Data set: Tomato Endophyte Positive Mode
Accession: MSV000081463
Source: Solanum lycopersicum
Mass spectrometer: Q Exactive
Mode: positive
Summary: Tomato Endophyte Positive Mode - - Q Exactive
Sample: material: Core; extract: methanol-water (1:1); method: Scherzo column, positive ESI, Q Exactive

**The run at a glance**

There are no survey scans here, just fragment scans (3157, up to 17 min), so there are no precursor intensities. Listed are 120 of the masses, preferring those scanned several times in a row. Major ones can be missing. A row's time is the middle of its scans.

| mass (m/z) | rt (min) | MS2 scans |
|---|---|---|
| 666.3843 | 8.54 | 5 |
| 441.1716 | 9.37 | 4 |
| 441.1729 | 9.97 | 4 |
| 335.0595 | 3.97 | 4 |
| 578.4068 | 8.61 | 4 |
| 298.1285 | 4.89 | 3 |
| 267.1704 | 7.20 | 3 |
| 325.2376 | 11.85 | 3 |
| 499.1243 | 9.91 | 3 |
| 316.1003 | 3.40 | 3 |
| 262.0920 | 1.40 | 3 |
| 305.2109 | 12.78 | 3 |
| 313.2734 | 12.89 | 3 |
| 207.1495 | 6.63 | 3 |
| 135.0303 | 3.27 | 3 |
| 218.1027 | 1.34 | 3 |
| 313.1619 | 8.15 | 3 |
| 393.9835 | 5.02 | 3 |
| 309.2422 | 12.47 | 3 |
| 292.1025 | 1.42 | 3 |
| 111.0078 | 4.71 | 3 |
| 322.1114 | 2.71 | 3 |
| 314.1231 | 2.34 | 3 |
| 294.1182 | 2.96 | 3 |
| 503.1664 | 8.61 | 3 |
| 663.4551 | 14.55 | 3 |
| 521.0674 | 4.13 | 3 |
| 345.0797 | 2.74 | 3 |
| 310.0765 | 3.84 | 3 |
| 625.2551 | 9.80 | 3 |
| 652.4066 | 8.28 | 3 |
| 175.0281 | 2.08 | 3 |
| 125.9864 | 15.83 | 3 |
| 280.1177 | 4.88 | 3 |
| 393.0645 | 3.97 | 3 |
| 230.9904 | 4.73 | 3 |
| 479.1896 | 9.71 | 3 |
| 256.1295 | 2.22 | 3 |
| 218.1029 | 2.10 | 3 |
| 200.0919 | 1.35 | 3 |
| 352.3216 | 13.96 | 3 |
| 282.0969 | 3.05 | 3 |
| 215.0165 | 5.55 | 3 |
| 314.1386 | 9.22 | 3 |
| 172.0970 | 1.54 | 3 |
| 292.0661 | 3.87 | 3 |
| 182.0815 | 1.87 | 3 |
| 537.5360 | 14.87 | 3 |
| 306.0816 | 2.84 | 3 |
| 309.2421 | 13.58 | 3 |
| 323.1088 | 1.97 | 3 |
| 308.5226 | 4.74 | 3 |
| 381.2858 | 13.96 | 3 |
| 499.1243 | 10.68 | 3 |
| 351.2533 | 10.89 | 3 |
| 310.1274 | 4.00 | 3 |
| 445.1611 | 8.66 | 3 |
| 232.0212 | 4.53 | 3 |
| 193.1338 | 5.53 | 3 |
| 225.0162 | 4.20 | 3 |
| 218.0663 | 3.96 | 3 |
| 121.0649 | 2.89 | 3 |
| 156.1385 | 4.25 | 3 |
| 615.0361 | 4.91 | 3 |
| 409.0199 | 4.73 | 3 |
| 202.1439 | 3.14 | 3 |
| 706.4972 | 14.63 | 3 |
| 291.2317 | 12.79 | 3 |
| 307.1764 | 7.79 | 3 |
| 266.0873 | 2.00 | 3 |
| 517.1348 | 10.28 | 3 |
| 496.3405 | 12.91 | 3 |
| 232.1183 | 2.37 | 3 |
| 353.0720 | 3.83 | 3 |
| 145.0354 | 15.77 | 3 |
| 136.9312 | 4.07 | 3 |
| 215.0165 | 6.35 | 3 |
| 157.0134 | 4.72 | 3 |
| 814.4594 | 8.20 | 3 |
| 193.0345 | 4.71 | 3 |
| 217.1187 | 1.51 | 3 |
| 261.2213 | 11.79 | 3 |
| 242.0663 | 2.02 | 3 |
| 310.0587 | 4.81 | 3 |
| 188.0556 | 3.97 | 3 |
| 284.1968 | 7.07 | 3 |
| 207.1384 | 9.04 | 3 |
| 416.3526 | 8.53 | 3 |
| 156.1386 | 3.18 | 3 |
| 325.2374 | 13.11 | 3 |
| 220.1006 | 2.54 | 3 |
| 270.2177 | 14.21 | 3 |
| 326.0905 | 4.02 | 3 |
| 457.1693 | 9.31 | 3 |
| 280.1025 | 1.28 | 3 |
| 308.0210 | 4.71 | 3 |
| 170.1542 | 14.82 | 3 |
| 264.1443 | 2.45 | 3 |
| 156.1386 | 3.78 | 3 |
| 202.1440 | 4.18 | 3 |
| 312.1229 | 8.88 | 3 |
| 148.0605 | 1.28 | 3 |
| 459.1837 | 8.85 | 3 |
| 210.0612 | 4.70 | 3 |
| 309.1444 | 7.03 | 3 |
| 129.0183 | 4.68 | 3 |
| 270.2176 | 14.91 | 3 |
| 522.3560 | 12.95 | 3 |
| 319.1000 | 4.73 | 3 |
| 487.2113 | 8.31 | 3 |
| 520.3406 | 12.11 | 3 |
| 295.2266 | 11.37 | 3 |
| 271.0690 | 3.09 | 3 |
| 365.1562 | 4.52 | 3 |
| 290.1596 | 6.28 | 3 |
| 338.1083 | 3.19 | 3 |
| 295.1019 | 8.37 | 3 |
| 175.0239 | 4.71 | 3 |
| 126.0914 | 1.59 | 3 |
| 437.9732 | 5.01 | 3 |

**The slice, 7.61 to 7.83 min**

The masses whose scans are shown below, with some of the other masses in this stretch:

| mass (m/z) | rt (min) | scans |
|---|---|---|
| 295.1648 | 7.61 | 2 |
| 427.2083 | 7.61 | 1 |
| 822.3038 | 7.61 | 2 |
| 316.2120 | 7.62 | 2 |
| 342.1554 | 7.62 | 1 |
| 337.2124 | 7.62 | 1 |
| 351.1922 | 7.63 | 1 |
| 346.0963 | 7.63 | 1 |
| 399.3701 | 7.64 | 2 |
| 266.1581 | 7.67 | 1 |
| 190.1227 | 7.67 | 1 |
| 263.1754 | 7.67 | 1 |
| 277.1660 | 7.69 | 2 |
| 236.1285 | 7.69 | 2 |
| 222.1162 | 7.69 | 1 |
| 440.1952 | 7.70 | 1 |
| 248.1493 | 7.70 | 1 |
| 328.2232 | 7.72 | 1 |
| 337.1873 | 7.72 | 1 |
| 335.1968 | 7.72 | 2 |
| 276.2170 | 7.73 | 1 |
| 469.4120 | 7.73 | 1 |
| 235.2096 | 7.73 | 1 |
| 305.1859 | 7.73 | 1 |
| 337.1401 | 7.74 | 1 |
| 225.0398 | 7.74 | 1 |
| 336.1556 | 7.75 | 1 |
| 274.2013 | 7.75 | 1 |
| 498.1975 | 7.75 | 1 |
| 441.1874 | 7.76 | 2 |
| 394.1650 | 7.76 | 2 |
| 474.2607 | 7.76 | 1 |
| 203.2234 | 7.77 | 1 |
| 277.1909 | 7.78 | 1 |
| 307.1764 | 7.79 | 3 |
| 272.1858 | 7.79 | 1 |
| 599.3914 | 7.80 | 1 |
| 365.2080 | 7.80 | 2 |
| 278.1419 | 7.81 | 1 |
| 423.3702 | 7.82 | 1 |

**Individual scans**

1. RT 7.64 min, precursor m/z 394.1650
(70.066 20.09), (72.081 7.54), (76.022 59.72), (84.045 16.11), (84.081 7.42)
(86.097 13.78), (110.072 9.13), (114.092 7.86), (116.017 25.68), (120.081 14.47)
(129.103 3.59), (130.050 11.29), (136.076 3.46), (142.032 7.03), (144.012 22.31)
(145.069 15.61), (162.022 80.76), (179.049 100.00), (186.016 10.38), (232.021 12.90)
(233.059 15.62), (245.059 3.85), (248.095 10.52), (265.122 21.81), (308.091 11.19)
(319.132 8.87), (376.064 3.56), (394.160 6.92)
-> C15H28N3O7S+; most likely C15H27N3O7S as [M+H]+. No structure assigned.
Chance of each structure for C15H27N3O7S [M+H]+:
CC(C)(CCO)SCC(NC(=O)CCC(N)C(=O)O)C(=O)NCC(=O)O (14%)
none of these (86%)
Fragment ions:
70.066: C4H8N+
72.081: C4H10N+
76.022: C2H6NS+
84.045: C4H6NO+
84.081: C5H10N+
86.097: C5H12N+
110.072: C5H8N3+
114.092: C6H12NO+
116.017: C4H6NOS+
120.081: C8H10N+
130.050: C5H8NO3+
142.032: C6H8NOS+
144.012: C5H6NO2S+
145.069: C7H13OS+
162.022: C5H8NO3S+
186.016: C5H4N3O5+
232.021: C6H6N3O7+
233.059: C8H13N2O4S+
248.095: C10H18NO4S+
265.122: C10H21N2O4S+
308.091: C10H18N3O6S+
319.132: C13H23N2O5S+

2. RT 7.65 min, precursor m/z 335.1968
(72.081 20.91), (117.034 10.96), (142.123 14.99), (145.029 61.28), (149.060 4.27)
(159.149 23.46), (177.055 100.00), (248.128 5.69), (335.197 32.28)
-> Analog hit: Feruloylputrescine | COc1cc(C=CC(=O)NCCCCN)ccc1O | [M+H]+ | delta +70.0419 | +C4H6O. Ion C18H27N2O4+, neutral C18H26N2O4. The scaffold is a hypothesis.
Fragment ions:
72.081: C4H10N+
117.034: C8H5O+
142.123: C8H16NO+
145.029: C9H5O2+
149.060: C9H9O2+
159.149: C8H19N2O+
177.055: C10H9O3+
248.128: C14H18NO3+
335.197: C18H27N2O4+ (precursor)

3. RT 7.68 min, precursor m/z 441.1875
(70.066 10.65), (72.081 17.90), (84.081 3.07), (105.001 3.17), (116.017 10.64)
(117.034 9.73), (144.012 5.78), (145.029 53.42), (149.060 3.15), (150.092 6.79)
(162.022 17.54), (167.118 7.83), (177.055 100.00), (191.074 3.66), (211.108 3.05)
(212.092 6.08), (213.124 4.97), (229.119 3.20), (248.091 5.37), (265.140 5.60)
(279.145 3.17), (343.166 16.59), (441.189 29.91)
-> Ion formula probably C20H29N2O9+. The call may need more than this one scan.
Chance of each structure for C20H28N2O9 [M+H]+:
NC(Cc1ccc(O)cc1)C(=O)N1CCCC1C(=O)OCC1OC(O)C(O)C(O)C1O (6%)
O=C(O)C1CCCN1C(=O)C(Cc1ccc(O)cc1)NCC1(O)OC(CO)C(O)C1O (in silico) (4%)
none of these (90%)
Fragment ions:
70.066: C4H8N+
72.081: C4H10N+
117.034: C8H5O+
145.029: C9H5O2+
150.092: C9H12NO+
167.118: C9H15N2O+
177.055: C10H9O3+
212.092: C10H14NO4+
213.124: C10H17N2O3+
265.140: C10H21N2O6+
343.166: C19H23N2O4+
441.189: C20H29N2O9+ (precursor)

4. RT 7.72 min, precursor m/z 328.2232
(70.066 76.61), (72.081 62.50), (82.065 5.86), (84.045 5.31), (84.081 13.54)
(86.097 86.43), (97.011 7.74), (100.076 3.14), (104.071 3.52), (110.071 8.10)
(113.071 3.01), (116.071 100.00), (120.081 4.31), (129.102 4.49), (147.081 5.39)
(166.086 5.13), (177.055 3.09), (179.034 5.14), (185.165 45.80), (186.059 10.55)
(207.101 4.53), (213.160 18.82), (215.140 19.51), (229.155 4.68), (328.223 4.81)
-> C16H30N3O4+; most likely C16H29N3O4 as [M+H]+. No structure assigned.
Chance of each structure for C16H29N3O4 [M+H]+:
Ile-Val-Pro, CCC(C)C(N)C(=O)NC(C(=O)N1CCCC1C(=O)O)C(C)C (14%)
Leu-Val-Pro, CC(C)CC(N)C(=O)NC(C(=O)N1CCCC1C(=O)O)C(C)C (6%)
Val-Ile-Pro, CCC(C)C(NC(=O)C(N)C(C)C)C(=O)N1CCCC1C(=O)O (6%)
none of these (74%)
Fragment ions:
70.066: C4H8N+
72.081: C4H10N+
82.065: C5H8N+
84.045: C4H6NO+
84.081: C5H10N+
86.097: C5H12N+
110.071: C5H8N3+
116.071: C5H10NO2+
120.081: C8H10N+
129.102: C6H13N2O+
147.081: C10H11O+
166.086: C9H12NO2+
179.034: C9H7O4+
185.165: C10H21N2O+
213.160: C11H21N2O2+
215.140: C10H19N2O3+
229.155: C11H21N2O3+
328.223: C16H30N3O4+ (precursor)

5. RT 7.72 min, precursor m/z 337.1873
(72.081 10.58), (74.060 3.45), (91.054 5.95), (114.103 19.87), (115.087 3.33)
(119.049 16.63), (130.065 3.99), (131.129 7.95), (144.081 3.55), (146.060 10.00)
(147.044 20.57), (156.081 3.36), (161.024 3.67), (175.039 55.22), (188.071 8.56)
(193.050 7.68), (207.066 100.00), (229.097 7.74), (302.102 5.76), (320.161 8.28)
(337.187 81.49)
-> [M+H]+ of C16H24N4O4; probably Sinapoylagmatine, COc1cc(C=CC(=O)NCCCCN=C(N)N)cc(OC)c1O or a near isomer.
Chance of each structure for C16H24N4O4 [M+H]+:
Sinapoylagmatine, COc1cc(C=CC(=O)NCCCCN=C(N)N)cc(OC)c1O (17%)
none of these (83%)
Fragment ions:
72.081: C4H10N+
91.054: C7H7+
114.103: C5H12N3+
119.049: C8H7O+
131.129: C5H15N4+
146.060: C9H8NO+
147.044: C9H7O2+
175.039: C10H7O3+
188.071: C11H10NO2+
193.050: C10H9O4+
207.066: C11H11O4+
229.097: C13H13N2O2+
320.161: C16H22N3O4+
337.187: C16H25N4O4+ (precursor)

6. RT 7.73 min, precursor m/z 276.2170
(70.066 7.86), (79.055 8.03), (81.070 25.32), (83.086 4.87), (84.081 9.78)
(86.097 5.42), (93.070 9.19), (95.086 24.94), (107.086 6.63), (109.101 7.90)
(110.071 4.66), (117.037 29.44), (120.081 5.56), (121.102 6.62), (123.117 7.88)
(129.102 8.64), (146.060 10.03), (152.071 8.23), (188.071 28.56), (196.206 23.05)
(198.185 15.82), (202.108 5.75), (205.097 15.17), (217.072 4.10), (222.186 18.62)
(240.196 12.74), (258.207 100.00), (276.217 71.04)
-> C14H30NO4+; most likely C14H29NO4 as [M+H]+. No structure assigned.
Fragment ions:
70.066: C4H8N+
79.055: C6H7+
81.070: C6H9+
83.086: C6H11+
84.081: C5H10N+
86.097: C5H12N+
93.070: C7H9+
95.086: C7H11+
107.086: C8H11+
109.101: C8H13+
120.081: C8H10N+
121.102: C9H13+
123.117: C9H15+
196.206: C13H26N+
198.185: C12H24NO+
222.186: C14H24NO+
240.196: C14H26NO2+
258.207: C14H28NO3+
276.217: C14H30NO4+ (precursor)

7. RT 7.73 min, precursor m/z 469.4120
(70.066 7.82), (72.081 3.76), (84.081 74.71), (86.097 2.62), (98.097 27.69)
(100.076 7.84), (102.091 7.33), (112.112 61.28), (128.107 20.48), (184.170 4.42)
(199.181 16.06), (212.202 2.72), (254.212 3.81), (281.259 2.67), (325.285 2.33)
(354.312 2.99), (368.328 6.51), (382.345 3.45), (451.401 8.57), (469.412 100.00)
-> C26H53N4O3+; most likely C26H52N4O3 as [M+H]+. No structure assigned.
Fragment ions:
70.066: C4H8N+
72.081: C4H10N+
84.081: C5H10N+
98.097: C6H12N+
100.076: C5H10NO+
102.091: C5H12NO+
112.112: C7H14N+
128.107: C7H14NO+
184.170: C11H22NO+
199.181: C11H23N2O+
254.212: C15H28NO2+
368.328: C21H42N3O2+
451.401: C26H51N4O2+
469.412: C26H53N4O3+ (precursor)

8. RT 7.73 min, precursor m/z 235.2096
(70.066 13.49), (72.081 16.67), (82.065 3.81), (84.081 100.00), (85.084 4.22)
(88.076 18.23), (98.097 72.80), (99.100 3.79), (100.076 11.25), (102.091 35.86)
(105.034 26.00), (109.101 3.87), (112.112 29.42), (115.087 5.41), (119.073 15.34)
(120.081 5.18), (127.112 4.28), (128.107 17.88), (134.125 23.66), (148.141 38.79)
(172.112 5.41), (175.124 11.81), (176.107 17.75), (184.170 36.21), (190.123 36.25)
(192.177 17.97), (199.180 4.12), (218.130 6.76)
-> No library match. Formula: undetermined.

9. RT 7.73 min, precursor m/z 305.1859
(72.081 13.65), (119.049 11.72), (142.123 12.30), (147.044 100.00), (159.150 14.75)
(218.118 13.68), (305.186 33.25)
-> C17H25N2O3+; most likely C17H24N2O3 as [M+H]+. No structure assigned.
Fragment ions:
72.081: C4H10N+
119.049: C8H7O+
142.123: C8H16NO+
147.044: C9H7O2+
159.150: C8H19N2O+
218.118: C13H16NO2+
305.186: C17H25N2O3+ (precursor)

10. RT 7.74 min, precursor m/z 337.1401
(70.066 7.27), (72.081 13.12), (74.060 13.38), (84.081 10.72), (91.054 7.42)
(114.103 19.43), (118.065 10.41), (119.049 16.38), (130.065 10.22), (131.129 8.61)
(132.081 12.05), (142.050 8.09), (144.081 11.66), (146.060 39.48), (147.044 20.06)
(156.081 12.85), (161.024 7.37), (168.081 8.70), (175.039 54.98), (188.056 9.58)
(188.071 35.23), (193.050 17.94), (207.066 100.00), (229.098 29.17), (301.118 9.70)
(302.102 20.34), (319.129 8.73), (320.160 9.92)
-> C16H21N2O6+; most likely C16H20N2O6 as [M+H]+. No structure assigned.
Fragment ions:
70.066: C4H8N+
72.081: C4H10N+
74.060: C3H8NO+
84.081: C5H10N+
91.054: C7H7+
118.065: C8H8N+
119.049: C8H7O+
130.065: C9H8N+
132.081: C9H10N+
142.050: C6H8NO3+
144.081: C10H10N+
146.060: C9H8NO+
147.044: C9H7O2+
156.081: C11H10N+
161.024: C9H5O3+
168.081: C12H10N+
175.039: C10H7O3+
188.056: C7H10NO5+
188.071: C11H10NO2+
193.050: C10H9O4+
207.066: C11H11O4+
229.098: C13H13N2O2+
301.118: C16H17N2O4+
302.102: C16H16NO5+
319.129: C16H19N2O5+

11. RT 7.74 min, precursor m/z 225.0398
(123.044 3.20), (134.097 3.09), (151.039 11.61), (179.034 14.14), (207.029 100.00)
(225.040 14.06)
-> C10H9O6+; most likely C10H8O6 as [M+H]+. No structure assigned.
Fragment ions:
151.039: C8H7O3+
179.034: C9H7O4+
207.029: C10H7O5+
225.040: C10H9O6+ (precursor)

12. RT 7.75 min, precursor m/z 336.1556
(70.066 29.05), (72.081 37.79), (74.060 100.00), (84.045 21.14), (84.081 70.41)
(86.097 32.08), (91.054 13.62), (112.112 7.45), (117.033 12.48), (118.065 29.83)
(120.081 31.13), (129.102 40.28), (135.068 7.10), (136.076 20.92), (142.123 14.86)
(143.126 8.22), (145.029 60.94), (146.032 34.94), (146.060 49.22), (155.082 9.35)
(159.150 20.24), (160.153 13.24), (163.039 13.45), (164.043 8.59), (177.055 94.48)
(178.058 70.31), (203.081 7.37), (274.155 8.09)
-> C16H22N3O5+; most likely C16H21N3O5 as [M+H]+. No structure assigned.
Fragment ions:
70.066: C4H8N+
72.081: C4H10N+
74.060: C3H8NO+
84.045: C4H6NO+
84.081: C5H10N+
86.097: C5H12N+
91.054: C7H7+
112.112: C7H14N+
117.033: C8H5O+
118.065: C8H8N+
120.081: C8H10N+
129.102: C6H13N2O+
136.076: C8H10NO+
142.123: C8H16NO+
145.029: C9H5O2+
146.060: C9H8NO+
155.082: C7H11N2O2+
163.039: C9H7O3+
177.055: C10H9O3+
203.081: C11H11N2O2+
274.155: C15H20N3O2+

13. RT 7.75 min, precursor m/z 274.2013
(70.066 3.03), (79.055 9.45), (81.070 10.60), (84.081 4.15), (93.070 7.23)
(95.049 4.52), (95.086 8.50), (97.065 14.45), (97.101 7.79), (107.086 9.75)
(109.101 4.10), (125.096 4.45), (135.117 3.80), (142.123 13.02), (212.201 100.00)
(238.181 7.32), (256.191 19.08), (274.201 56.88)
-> C14H28NO4+; most likely C14H27NO4 as [M+H]+. No structure assigned.
Chance of each structure for C14H27NO4 [M+H]+:
CC1NC(CCCCCC(O)CC(=O)O)CCC1O (in silico) (15%)
none of these (85%)
Fragment ions:
79.055: C6H7+
81.070: C6H9+
84.081: C5H10N+
93.070: C7H9+
95.049: C6H7O+
95.086: C7H11+
97.065: C6H9O+
97.101: C7H13+
107.086: C8H11+
109.101: C8H13+
125.096: C8H13O+
142.123: C8H16NO+
212.201: C13H26NO+
238.181: C14H24NO2+
256.191: C14H26NO3+
274.201: C14H28NO4+ (precursor)

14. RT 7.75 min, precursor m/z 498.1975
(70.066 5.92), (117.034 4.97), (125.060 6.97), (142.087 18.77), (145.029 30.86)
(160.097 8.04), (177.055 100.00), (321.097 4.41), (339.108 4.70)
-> The ion is C23H32NO11+.
Fragment ions:
70.066: C4H8N+
117.034: C8H5O+
125.060: C7H9O2+
142.087: C7H12NO2+
145.029: C9H5O2+
160.097: C7H14NO3+
177.055: C10H9O3+
321.097: C16H17O7+
339.108: C16H19O8+

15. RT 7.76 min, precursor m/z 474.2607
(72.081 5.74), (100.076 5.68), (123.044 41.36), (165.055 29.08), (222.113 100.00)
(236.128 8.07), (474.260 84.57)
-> Likely Di-dihydrocaffeoyl spermidine, O=C(CCc1ccc(O)c(O)c1)NCCCCNCCCNC(=O)CCc1ccc(O)c(O)c1 (C25H35N3O6, [M+H]+).
Chance of each structure for C25H35N3O6 [M+H]+:
Di-dihydrocaffeoyl spermidine, O=C(CCc1ccc(O)c(O)c1)NCCCCNCCCNC(=O)CCc1ccc(O)c(O)c1 (82%)
NCCCCN(CCCNC(=O)CCc1ccc(O)c(O)c1)C(=O)CCc1ccc(O)c(O)c1 (6%)
NCCCNCCCCN(C(=O)CCc1ccc(O)c(O)c1)C(=O)CCc1ccc(O)c(O)c1 (3%)
NCCCN(CCCCNC(=O)CCc1ccc(O)c(O)c1)C(=O)CCc1ccc(O)c(O)c1 (3%)
none of these (6%)
Fragment ions:
72.081: C4H10N+
100.076: C5H10NO+
123.044: C7H7O2+ from *Cc1ccc(O)c(O)c1
165.055: C9H9O3+ from *C(=O)CCc1ccc(O)c(O)c1
222.113: C12H16NO3+ from *CCCNC(=O)CCc1ccc(O)c(O)c1
236.128: C13H18NO3+ from *CCCCNC(=O)CCc1ccc(O)c(O)c1
474.260: C25H36N3O6+ (precursor)

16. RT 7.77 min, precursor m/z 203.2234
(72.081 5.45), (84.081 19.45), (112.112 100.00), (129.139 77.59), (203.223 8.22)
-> [M+H]+ of C10H26N4: Spermine, NCCCNCCCCNCCCN. Much of the strong signal is not assigned to this ion.

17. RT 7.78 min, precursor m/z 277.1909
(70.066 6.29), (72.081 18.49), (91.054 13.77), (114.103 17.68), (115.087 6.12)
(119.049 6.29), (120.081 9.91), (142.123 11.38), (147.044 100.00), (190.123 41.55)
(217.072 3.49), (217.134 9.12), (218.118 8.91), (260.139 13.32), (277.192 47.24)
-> C16H25N2O2+; most likely C16H24N2O2 as [M+H]+. No structure assigned. This scan alone may not settle the call.
Fragment ions:
70.066: C4H8N+
72.081: C4H10N+
91.054: C7H7+
115.087: C5H11N2O+
119.049: C8H7O+
120.081: C8H10N+
142.123: C8H16NO+
147.044: C9H7O2+
190.123: C12H16NO+
217.134: C13H17N2O+
218.118: C13H16NO2+
277.192: C16H25N2O2+ (precursor)

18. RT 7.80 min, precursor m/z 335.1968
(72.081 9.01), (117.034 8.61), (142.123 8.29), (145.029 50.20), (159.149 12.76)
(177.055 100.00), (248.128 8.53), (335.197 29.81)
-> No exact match. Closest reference: Feruloylputrescine, COc1cc(C=CC(=O)NCCCCN)ccc1O ([M+H]+ 265.1547), shifted by +70.0419 (+C4H6O). That gives C18H26N2O4 ([M+H]+). The scaffold is a hypothesis.
Fragment ions:
72.081: C4H10N+
117.034: C8H5O+
142.123: C8H16NO+
145.029: C9H5O2+
159.149: C8H19N2O+
177.055: C10H9O3+
248.128: C14H18NO3+
335.197: C18H27N2O4+ (precursor)

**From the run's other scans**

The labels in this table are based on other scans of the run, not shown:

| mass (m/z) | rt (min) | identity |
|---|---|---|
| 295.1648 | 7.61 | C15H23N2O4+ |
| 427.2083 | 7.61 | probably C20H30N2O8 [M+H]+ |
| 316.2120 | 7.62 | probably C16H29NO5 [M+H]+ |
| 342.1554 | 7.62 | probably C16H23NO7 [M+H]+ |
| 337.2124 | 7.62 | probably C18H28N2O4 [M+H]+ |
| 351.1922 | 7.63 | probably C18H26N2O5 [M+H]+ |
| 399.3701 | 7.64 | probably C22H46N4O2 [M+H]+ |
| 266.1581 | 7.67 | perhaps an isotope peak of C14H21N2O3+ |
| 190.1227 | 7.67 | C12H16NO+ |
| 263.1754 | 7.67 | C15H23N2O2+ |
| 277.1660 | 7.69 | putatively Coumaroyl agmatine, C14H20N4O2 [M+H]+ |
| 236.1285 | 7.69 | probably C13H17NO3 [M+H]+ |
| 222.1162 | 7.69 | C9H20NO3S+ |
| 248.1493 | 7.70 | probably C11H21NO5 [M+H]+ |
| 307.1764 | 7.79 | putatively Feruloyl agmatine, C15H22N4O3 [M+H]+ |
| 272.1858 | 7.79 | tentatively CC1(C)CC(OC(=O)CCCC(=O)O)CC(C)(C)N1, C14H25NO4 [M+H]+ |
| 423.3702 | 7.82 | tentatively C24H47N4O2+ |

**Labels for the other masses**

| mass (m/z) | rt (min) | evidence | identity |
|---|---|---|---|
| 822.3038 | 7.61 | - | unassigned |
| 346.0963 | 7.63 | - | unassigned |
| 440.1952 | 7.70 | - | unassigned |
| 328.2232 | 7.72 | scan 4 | probably C16H29N3O4 [M+H]+ |
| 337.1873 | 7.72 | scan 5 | likely Sinapoylagmatine or an isomer, C16H24N4O4 [M+H]+ |
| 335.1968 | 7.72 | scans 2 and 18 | probably C18H26N2O4 [M+H]+ |
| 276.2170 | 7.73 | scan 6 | probably C14H29NO4 [M+H]+ |
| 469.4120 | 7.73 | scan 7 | probably C26H52N4O3 [M+H]+ |
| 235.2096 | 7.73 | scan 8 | unassigned |
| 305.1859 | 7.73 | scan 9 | probably C17H24N2O3 [M+H]+ |
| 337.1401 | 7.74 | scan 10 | probably C16H20N2O6 [M+H]+ |
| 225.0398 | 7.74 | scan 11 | probably C10H8O6 [M+H]+ |
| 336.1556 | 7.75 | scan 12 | probably C16H21N3O5 [M+H]+ |
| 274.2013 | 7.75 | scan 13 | probably C14H27NO4 [M+H]+ |
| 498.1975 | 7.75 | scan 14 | C23H32NO11+ |
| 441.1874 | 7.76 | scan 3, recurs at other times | tentatively C20H29N2O9+ (perhaps background, or a peak's tail) |
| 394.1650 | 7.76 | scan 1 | probably C15H27N3O7S [M+H]+ |
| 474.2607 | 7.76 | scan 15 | likely Di-dihydrocaffeoyl spermidine, C25H35N3O6 [M+H]+ |
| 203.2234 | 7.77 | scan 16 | likely Spermine, C10H26N4 [M+H]+ (the spectrum may be mixed) |
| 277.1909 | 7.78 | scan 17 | probably C16H24N2O2 [M+H]+ |
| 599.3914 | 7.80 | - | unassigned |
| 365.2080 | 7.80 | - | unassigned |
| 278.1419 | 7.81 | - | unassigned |